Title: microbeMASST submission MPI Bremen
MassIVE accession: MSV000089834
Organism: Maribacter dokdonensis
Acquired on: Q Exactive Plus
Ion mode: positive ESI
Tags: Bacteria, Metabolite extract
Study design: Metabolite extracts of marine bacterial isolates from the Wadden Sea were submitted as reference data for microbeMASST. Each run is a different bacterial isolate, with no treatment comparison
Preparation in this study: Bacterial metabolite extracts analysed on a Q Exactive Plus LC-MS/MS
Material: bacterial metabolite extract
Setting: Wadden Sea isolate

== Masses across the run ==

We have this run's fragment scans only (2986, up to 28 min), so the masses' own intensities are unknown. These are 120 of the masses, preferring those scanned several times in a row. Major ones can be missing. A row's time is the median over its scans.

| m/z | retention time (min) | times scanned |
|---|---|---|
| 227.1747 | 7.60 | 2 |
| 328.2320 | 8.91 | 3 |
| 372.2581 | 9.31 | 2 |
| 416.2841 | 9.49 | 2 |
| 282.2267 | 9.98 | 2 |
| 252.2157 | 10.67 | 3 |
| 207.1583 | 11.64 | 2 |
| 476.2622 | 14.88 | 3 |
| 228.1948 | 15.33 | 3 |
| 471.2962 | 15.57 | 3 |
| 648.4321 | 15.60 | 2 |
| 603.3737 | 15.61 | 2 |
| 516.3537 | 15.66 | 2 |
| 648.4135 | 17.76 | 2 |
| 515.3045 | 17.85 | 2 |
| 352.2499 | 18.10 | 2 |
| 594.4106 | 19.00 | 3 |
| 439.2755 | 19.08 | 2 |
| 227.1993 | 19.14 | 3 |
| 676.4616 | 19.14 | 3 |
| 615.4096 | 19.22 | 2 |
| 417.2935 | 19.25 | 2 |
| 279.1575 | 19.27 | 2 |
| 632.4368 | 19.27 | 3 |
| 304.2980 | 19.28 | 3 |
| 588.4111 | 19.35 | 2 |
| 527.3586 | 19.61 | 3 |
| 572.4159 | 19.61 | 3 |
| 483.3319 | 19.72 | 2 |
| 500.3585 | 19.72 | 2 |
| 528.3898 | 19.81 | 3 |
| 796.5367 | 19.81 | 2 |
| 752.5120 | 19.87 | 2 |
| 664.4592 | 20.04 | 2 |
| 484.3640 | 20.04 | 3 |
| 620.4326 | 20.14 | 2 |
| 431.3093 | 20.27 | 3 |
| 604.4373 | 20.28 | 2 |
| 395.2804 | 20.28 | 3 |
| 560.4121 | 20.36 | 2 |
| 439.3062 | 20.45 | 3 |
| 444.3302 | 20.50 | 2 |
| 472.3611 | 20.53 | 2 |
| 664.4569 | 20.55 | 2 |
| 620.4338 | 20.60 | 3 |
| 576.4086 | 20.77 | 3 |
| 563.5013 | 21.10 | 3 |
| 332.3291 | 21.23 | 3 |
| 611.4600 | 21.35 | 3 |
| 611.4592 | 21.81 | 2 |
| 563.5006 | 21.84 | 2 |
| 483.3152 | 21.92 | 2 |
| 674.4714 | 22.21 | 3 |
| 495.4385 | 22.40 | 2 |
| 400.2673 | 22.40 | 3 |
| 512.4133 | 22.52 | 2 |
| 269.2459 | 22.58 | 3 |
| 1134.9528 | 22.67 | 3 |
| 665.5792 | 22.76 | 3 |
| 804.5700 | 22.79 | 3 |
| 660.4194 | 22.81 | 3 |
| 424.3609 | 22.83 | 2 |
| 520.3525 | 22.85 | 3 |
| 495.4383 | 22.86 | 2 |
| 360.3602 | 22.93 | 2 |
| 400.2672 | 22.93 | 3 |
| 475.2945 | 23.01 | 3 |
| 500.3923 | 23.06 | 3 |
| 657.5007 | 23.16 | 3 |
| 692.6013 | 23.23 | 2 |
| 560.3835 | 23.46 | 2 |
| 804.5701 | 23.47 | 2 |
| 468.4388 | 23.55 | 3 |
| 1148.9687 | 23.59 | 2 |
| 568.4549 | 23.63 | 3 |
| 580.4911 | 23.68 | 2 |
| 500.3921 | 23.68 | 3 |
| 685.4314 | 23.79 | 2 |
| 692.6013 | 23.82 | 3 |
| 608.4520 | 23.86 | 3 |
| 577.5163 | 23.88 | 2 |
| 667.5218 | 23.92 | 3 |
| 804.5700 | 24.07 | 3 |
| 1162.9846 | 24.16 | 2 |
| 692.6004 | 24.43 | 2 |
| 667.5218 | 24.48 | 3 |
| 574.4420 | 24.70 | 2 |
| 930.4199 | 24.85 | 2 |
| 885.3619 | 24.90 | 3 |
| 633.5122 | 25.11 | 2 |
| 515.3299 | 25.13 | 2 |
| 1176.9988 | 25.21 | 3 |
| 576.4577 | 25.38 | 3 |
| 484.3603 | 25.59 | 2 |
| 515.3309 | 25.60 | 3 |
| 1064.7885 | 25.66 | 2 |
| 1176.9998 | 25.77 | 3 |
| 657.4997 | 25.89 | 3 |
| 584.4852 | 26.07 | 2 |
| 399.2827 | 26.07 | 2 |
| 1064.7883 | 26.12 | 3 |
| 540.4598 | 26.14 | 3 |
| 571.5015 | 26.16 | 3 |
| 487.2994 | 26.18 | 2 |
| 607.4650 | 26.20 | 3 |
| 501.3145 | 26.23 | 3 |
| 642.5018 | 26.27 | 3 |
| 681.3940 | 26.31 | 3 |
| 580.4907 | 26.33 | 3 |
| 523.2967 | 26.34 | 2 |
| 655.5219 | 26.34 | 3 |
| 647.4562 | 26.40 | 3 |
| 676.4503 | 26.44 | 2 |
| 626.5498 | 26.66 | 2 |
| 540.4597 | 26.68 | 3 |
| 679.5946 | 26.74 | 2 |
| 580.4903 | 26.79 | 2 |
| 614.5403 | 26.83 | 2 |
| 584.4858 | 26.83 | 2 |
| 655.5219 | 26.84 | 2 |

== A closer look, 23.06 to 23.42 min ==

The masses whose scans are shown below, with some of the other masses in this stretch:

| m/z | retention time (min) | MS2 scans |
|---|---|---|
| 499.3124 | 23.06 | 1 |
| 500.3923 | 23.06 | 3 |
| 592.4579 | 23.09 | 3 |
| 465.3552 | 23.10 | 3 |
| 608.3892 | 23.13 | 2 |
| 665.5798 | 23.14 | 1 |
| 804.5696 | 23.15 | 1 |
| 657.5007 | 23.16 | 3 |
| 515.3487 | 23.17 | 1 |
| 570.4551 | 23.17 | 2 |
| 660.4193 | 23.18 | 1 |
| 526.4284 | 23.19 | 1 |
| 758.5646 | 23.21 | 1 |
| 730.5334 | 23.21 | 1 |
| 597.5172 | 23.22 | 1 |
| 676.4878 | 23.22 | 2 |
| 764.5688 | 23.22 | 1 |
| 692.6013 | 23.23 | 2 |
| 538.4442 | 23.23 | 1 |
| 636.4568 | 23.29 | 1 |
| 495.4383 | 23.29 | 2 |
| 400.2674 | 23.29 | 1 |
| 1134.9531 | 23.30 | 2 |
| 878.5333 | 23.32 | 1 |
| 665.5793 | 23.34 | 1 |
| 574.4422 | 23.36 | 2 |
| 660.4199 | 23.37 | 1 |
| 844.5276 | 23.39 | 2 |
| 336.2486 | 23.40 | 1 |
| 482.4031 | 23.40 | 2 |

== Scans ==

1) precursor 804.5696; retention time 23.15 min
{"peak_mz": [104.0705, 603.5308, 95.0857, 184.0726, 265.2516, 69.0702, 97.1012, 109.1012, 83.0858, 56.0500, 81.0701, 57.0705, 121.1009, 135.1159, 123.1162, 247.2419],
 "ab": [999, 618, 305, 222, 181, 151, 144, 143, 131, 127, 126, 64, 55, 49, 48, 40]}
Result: Ion C43H83NO10P+, likely [M+H]+ of C43H82NO10P; structure open. Class: Glycerophospholipids.
Peaks: 56.0500 C3H6N+; 57.0705 C4H9+; 69.0702 C5H9+; 81.0701 C6H9+; 83.0858 C6H11+; 95.0857 C7H11+; 97.1012 C7H13+; 104.0705 C4H10NO2+; 109.1012 C8H13+; 121.1009 C9H13+; 123.1162 C9H15+; 135.1159 C10H15+; 184.0726 C5H15NO4P+; 247.2419 C18H31+; 265.2516 C18H33O+

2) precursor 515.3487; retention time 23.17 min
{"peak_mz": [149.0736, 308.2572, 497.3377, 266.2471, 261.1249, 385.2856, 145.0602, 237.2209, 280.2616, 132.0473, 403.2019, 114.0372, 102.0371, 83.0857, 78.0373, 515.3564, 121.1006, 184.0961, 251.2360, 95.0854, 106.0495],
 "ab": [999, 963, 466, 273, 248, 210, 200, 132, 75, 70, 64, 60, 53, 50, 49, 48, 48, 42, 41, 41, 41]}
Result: Ion C27H51N2O5S+, likely [M+H]+ of C27H50N2O5S; structure open. This scan alone may not settle the call.
Structure candidates for C27H50N2O5S [M+H]+, most likely first: CCCCCCC=CCCCCCCCC(=O)SCCNC(=O)CCNC(=O)C(O)C(C)(C)CO (in silico) (0.12); none of these (0.88)
Peaks: 78.0373 C2H8NS+; 83.0857 C6H11+; 95.0854 C7H11+; 102.0371 C4H8NS+; 106.0495 C3H8NO3+; 114.0372 C5H8NS+; 121.1006 C9H13+; 132.0473 C5H10NOS+; 145.0602 C5H9N2O3+; 149.0736 C5H13N2OS+; 184.0961 C9H14NO3+; 237.2209 C16H29O+; 251.2360 C17H31O+; 266.2471 C17H32NO+; 308.2572 C19H34NO2+; 385.2856 C24H37N2O2+; 515.3564 C27H51N2O5S+ (precursor)

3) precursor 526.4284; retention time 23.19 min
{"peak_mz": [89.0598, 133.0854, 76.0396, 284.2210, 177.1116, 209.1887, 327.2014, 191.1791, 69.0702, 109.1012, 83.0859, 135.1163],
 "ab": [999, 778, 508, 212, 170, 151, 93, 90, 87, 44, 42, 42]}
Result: Ion formula probably C27H60NO8+.
Peaks: 69.0702 C5H9+; 83.0859 C6H11+; 109.1012 C8H13+; 135.1163 C10H15+; 191.1791 C14H23+; 209.1887 C14H25O+; 284.2210 C16H30NO3+; 327.2014 C14H31O8+

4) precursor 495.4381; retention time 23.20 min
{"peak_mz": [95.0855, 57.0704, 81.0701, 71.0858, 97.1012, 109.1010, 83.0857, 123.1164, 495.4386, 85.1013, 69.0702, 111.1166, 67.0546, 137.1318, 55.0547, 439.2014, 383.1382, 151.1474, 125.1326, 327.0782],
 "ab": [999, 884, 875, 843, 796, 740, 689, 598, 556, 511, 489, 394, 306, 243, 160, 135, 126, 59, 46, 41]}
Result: The ion is C31H59O4+. Class: Glycerolipids.
Peaks: 55.0547 C4H7+; 57.0704 C4H9+; 67.0546 C5H7+; 69.0702 C5H9+; 71.0858 C5H11+; 81.0701 C6H9+; 83.0857 C6H11+; 85.1013 C6H13+; 95.0855 C7H11+; 97.1012 C7H13+; 109.1010 C8H13+; 111.1166 C8H15+; 123.1164 C9H15+; 125.1326 C9H17+; 137.1318 C10H17+; 151.1474 C11H19+; 495.4386 C31H59O4+ (precursor)

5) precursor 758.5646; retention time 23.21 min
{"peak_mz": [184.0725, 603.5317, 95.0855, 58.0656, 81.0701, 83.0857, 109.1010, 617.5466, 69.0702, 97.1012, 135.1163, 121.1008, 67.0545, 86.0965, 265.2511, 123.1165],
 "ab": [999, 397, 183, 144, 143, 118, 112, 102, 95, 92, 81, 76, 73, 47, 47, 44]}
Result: The ion is C42H81NO8P+.
Peaks: 58.0656 C3H8N+; 67.0545 C5H7+; 69.0702 C5H9+; 81.0701 C6H9+; 83.0857 C6H11+; 86.0965 C5H12N+; 95.0855 C7H11+; 97.1012 C7H13+; 109.1010 C8H13+; 121.1008 C9H13+; 123.1165 C9H15+; 135.1163 C10H15+; 184.0725 C5H15NO4P+; 265.2511 C18H33O+; 603.5317 C39H71O4+

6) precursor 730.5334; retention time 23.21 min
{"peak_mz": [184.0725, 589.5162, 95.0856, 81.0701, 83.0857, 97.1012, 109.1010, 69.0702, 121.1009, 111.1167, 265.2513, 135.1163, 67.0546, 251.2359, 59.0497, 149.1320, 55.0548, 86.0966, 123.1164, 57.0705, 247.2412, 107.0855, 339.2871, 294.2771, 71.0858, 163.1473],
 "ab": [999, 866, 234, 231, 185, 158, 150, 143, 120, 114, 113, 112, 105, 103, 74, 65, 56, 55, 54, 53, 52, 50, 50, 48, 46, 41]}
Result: The ion is C40H77NO8P+.
Peaks: 55.0548 C4H7+; 57.0705 C4H9+; 59.0497 C3H7O+; 67.0546 C5H7+; 69.0702 C5H9+; 71.0858 C5H11+; 81.0701 C6H9+; 83.0857 C6H11+; 86.0966 C5H12N+; 95.0856 C7H11+; 97.1012 C7H13+; 107.0855 C8H11+; 109.1010 C8H13+; 111.1167 C8H15+; 121.1009 C9H13+; 123.1164 C9H15+; 135.1163 C10H15+; 149.1320 C11H17+; 163.1473 C12H19+; 184.0725 C5H15NO4P+; 247.2412 C18H31+; 251.2359 C17H31O+; 265.2513 C18H33O+; 589.5162 C38H69O4+

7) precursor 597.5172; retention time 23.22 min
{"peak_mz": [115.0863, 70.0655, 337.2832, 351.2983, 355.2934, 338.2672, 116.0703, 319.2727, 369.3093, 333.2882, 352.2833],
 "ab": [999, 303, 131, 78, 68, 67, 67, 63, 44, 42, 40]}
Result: The ion is C35H69N2O5+.
Peaks: 70.0655 C4H8N+; 115.0863 C5H11N2O+; 116.0703 C5H10NO2+; 319.2727 C20H35N2O+; 337.2832 C20H37N2O2+; 338.2672 C20H36NO3+; 352.2833 C21H38NO3+; 369.3093 C21H41N2O3+

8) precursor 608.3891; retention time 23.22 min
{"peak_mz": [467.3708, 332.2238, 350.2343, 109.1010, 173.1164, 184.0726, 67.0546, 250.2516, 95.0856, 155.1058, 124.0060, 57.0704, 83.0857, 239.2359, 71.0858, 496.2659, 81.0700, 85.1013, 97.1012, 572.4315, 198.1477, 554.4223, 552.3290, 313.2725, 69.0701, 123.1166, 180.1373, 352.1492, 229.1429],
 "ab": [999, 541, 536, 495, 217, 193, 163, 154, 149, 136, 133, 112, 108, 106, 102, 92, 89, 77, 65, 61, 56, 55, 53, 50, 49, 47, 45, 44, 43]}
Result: The ion is C30H59NO9P+.
Peaks: 57.0704 C4H9+; 67.0546 C5H7+; 69.0701 C5H9+; 71.0858 C5H11+; 81.0700 C6H9+; 83.0857 C6H11+; 85.1013 C6H13+; 95.0856 C7H11+; 97.1012 C7H13+; 109.1010 C8H13+; 123.1166 C9H15+; 155.1058 C9H15O2+; 173.1164 C9H17O3+; 180.1373 C11H18NO+; 184.0726 C5H15NO4P+; 198.1477 C11H20NO2+; 229.1429 C12H21O4+; 239.2359 C16H31O+; 250.2516 C17H32N+; 313.2725 C19H37O3+; 467.3708 C28H51O5+; 496.2659 C22H43NO9P+; 552.3290 C26H51NO9P+ (C4H8 lost)

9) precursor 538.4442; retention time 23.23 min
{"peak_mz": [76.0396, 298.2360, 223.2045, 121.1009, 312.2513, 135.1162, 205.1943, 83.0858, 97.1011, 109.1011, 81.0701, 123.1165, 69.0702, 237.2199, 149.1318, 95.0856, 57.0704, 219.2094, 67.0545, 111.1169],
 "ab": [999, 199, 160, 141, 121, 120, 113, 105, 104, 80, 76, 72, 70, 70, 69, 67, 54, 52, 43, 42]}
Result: The ion is C32H60NO5+.
Peaks: 57.0704 C4H9+; 67.0545 C5H7+; 69.0702 C5H9+; 76.0396 C2H6NO2+; 81.0701 C6H9+; 83.0858 C6H11+; 95.0856 C7H11+; 97.1011 C7H13+; 109.1011 C8H13+; 111.1169 C8H15+; 121.1009 C9H13+; 123.1165 C9H15+; 135.1162 C10H15+; 149.1318 C11H17+; 205.1943 C15H25+; 219.2094 C16H27+; 223.2045 C15H27O+; 237.2199 C16H29O+; 298.2360 C17H32NO3+

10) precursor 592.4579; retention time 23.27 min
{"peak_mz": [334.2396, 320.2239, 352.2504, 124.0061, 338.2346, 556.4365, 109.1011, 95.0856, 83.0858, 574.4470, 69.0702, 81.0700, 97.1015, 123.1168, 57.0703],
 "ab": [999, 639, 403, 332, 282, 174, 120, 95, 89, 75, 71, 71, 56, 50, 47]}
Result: Ion C32H66NO6S+, likely [M+H]+ of C32H65NO6S; structure open. Class: Fatty Acyls.
Structure candidates for C32H65NO6S [M+H]+, most likely first: CC(C)CCCCCCCCCCCC(O)C(CS(=O)(=O)O)NC(=O)C(O)CCCCCCCCCCC(C)C (0.23); CCCCCCCCCCCCCCC(O)C(CS(=O)(=O)O)NC(=O)C(O)CCCCCCCCCCCCC (0.03); none of these (0.74)
Peaks: 57.0703 C4H9+; 69.0702 C5H9+; 81.0700 C6H9+; 83.0858 C6H11+; 95.0856 C7H11+; 97.1015 C7H13+; 109.1011 C8H13+; 123.1168 C9H15+; 124.0061 C2H6NO3S+; 320.2239 C16H34NO3S+; 334.2396 C17H36NO3S+; 338.2346 C16H36NO4S+; 352.2504 C17H38NO4S+; 556.4365 C32H62NO4S+ (2 H2O lost); 574.4470 C32H64NO5S+ (H2O lost)

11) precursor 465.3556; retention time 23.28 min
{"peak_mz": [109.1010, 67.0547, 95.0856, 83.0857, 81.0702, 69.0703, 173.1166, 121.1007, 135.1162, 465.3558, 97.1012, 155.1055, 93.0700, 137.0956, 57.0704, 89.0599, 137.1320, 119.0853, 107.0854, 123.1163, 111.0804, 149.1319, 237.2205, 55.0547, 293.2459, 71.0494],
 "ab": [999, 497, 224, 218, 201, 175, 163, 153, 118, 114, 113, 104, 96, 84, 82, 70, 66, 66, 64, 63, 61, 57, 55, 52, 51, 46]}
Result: Ion formula probably C28H49O5+. Possibly formed in the source.
Peaks: 55.0547 C4H7+; 57.0704 C4H9+; 67.0547 C5H7+; 69.0703 C5H9+; 71.0494 C4H7O+; 81.0702 C6H9+; 83.0857 C6H11+; 93.0700 C7H9+; 95.0856 C7H11+; 97.1012 C7H13+; 107.0854 C8H11+; 109.1010 C8H13+; 111.0804 C7H11O+; 119.0853 C9H11+; 121.1007 C9H13+; 123.1163 C9H15+; 135.1162 C10H15+; 137.0956 C9H13O+; 137.1320 C10H17+; 149.1319 C11H17+; 155.1055 C9H15O2+; 173.1166 C9H17O3+; 237.2205 C16H29O+; 293.2459 C19H33O2+; 465.3558 C28H49O5+ (precursor)

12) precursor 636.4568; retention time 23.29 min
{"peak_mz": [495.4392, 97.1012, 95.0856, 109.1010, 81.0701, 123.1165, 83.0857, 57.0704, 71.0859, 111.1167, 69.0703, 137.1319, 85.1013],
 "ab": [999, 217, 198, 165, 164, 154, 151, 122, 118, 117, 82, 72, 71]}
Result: phosphatidylethanolamine; PE 28:0; C33H66NO8P; [M+H]+.
Peaks: 57.0704 C4H9+; 69.0703 C5H9+; 71.0859 C5H11+; 81.0701 C6H9+; 83.0857 C6H11+; 85.1013 C6H13+; 95.0856 C7H11+; 97.1012 C7H13+; 109.1010 C8H13+; 111.1167 C8H15+; 123.1165 C9H15+; 137.1319 C10H17+; 495.4392 C31H59O4+

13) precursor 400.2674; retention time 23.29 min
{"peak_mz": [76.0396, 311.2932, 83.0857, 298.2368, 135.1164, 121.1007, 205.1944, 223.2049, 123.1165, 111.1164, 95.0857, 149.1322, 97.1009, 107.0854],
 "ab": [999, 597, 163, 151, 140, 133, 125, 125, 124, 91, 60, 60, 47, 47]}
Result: Ion C21H38NO6+, likely [M+H]+ of C21H37NO6; structure open.
Peaks: 76.0396 C2H6NO2+; 83.0857 C6H11+; 95.0857 C7H11+; 97.1009 C7H13+; 107.0854 C8H11+; 111.1164 C8H15+; 121.1007 C9H13+; 123.1165 C9H15+; 135.1164 C10H15+; 149.1322 C11H17+; 205.1944 C15H25+; 223.2049 C15H27O+; 298.2368 C17H32NO3+

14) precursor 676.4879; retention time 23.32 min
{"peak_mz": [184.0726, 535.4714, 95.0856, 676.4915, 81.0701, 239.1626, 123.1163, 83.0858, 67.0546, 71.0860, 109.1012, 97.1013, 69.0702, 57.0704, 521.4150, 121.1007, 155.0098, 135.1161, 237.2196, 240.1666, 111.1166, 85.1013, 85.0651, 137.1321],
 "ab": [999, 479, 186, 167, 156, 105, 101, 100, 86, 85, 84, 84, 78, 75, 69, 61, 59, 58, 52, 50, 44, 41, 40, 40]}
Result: The ion is C36H71NO8P+. Class: Glycerophospholipids.
Peaks: 57.0704 C4H9+; 67.0546 C5H7+; 69.0702 C5H9+; 71.0860 C5H11+; 81.0701 C6H9+; 83.0858 C6H11+; 85.0651 C5H9O+; 85.1013 C6H13+; 95.0856 C7H11+; 97.1013 C7H13+; 109.1012 C8H13+; 111.1166 C8H15+; 121.1007 C9H13+; 123.1163 C9H15+; 135.1161 C10H15+; 137.1321 C10H17+; 155.0098 C3H8O5P+; 184.0726 C5H15NO4P+; 535.4714 C34H63O4+; 676.4915 C36H71NO8P+ (precursor)

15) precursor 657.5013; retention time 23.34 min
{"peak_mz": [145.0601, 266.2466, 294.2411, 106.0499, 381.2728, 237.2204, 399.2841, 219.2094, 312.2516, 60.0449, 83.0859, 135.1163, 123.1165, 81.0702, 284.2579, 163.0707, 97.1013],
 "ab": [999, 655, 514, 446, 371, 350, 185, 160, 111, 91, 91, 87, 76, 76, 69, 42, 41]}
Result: Ion C36H69N2O8+, likely [M+H]+ of C36H68N2O8; structure open.
Structure candidates for C36H68N2O8 [M+H]+, most likely first: CC(C)CCCCCCCCCCC(CC(=O)NCC(=O)NC(CO)C(=O)O)OC(=O)CC(O)CCCCCCCCCC(C)C (in silico) (0.19); none of these (0.81)
Peaks: 60.0449 C2H6NO+; 81.0702 C6H9+; 83.0859 C6H11+; 97.1013 C7H13+; 106.0499 C3H8NO3+; 123.1165 C9H15+; 135.1163 C10H15+; 145.0601 C5H9N2O3+; 163.0707 C5H11N2O4+; 219.2094 C16H27+; 237.2204 C16H29O+; 266.2466 C17H32NO+; 284.2579 C17H34NO2+; 294.2411 C18H32NO2+; 312.2516 C18H34NO3+; 381.2728 C21H37N2O4+; 399.2841 C21H39N2O5+

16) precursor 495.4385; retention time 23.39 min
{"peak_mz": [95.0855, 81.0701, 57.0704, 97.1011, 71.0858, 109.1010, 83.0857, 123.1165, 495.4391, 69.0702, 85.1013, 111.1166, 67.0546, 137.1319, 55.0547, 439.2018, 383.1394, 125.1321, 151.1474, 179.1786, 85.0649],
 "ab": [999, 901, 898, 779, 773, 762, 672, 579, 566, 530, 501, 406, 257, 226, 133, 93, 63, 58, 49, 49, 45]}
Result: The ion is C31H59O4+.
Peaks: 55.0547 C4H7+; 57.0704 C4H9+; 67.0546 C5H7+; 69.0702 C5H9+; 71.0858 C5H11+; 81.0701 C6H9+; 83.0857 C6H11+; 85.0649 C5H9O+; 85.1013 C6H13+; 95.0855 C7H11+; 97.1011 C7H13+; 109.1010 C8H13+; 111.1166 C8H15+; 123.1165 C9H15+; 125.1321 C9H17+; 137.1319 C10H17+; 151.1474 C11H19+; 179.1786 C13H23+; 495.4391 C31H59O4+ (precursor)

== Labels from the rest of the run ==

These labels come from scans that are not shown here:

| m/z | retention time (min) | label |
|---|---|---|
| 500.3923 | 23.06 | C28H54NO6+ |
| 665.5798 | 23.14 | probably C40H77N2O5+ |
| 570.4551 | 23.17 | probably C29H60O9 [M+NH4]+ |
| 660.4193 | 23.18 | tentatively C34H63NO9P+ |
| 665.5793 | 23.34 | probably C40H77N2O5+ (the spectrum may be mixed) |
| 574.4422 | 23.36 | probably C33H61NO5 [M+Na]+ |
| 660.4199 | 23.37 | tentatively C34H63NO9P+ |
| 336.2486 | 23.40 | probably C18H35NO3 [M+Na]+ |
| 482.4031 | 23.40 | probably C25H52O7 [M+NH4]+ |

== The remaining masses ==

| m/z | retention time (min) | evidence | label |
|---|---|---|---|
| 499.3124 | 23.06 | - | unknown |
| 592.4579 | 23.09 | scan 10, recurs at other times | probably C32H65NO6S [M+H]+ (perhaps background, or a peak's tail) |
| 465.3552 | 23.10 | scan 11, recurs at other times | tentatively C28H49O5+ (perhaps background, or a peak's tail) |
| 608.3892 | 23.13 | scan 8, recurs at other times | C30H59NO9P+ (perhaps background, or a peak's tail) |
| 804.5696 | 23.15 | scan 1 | probably C43H82NO10P [M+H]+ |
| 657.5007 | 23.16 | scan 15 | probably C36H68N2O8 [M+H]+ |
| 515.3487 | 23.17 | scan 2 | probably C27H50N2O5S [M+H]+ |
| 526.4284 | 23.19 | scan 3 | tentatively C27H60NO8+ |
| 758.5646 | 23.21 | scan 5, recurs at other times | C42H81NO8P+ (perhaps background, or a peak's tail) |
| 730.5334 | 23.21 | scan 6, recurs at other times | C40H77NO8P+ (perhaps background, or a peak's tail) |
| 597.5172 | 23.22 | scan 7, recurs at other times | C35H69N2O5+ (perhaps background, or a peak's tail) |
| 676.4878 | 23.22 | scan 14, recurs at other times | C36H71NO8P+ (perhaps background, or a peak's tail) |
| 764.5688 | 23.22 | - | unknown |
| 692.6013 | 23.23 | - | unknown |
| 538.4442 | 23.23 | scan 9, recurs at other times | C32H60NO5+ (perhaps background, or a peak's tail) |
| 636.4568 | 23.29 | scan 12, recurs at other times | PE 28:0, C33H66NO8P [M+H]+ (perhaps background, or a peak's tail) |
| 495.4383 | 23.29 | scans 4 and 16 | C31H59O4+ |
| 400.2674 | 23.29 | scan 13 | probably C21H37NO6 [M+H]+ |
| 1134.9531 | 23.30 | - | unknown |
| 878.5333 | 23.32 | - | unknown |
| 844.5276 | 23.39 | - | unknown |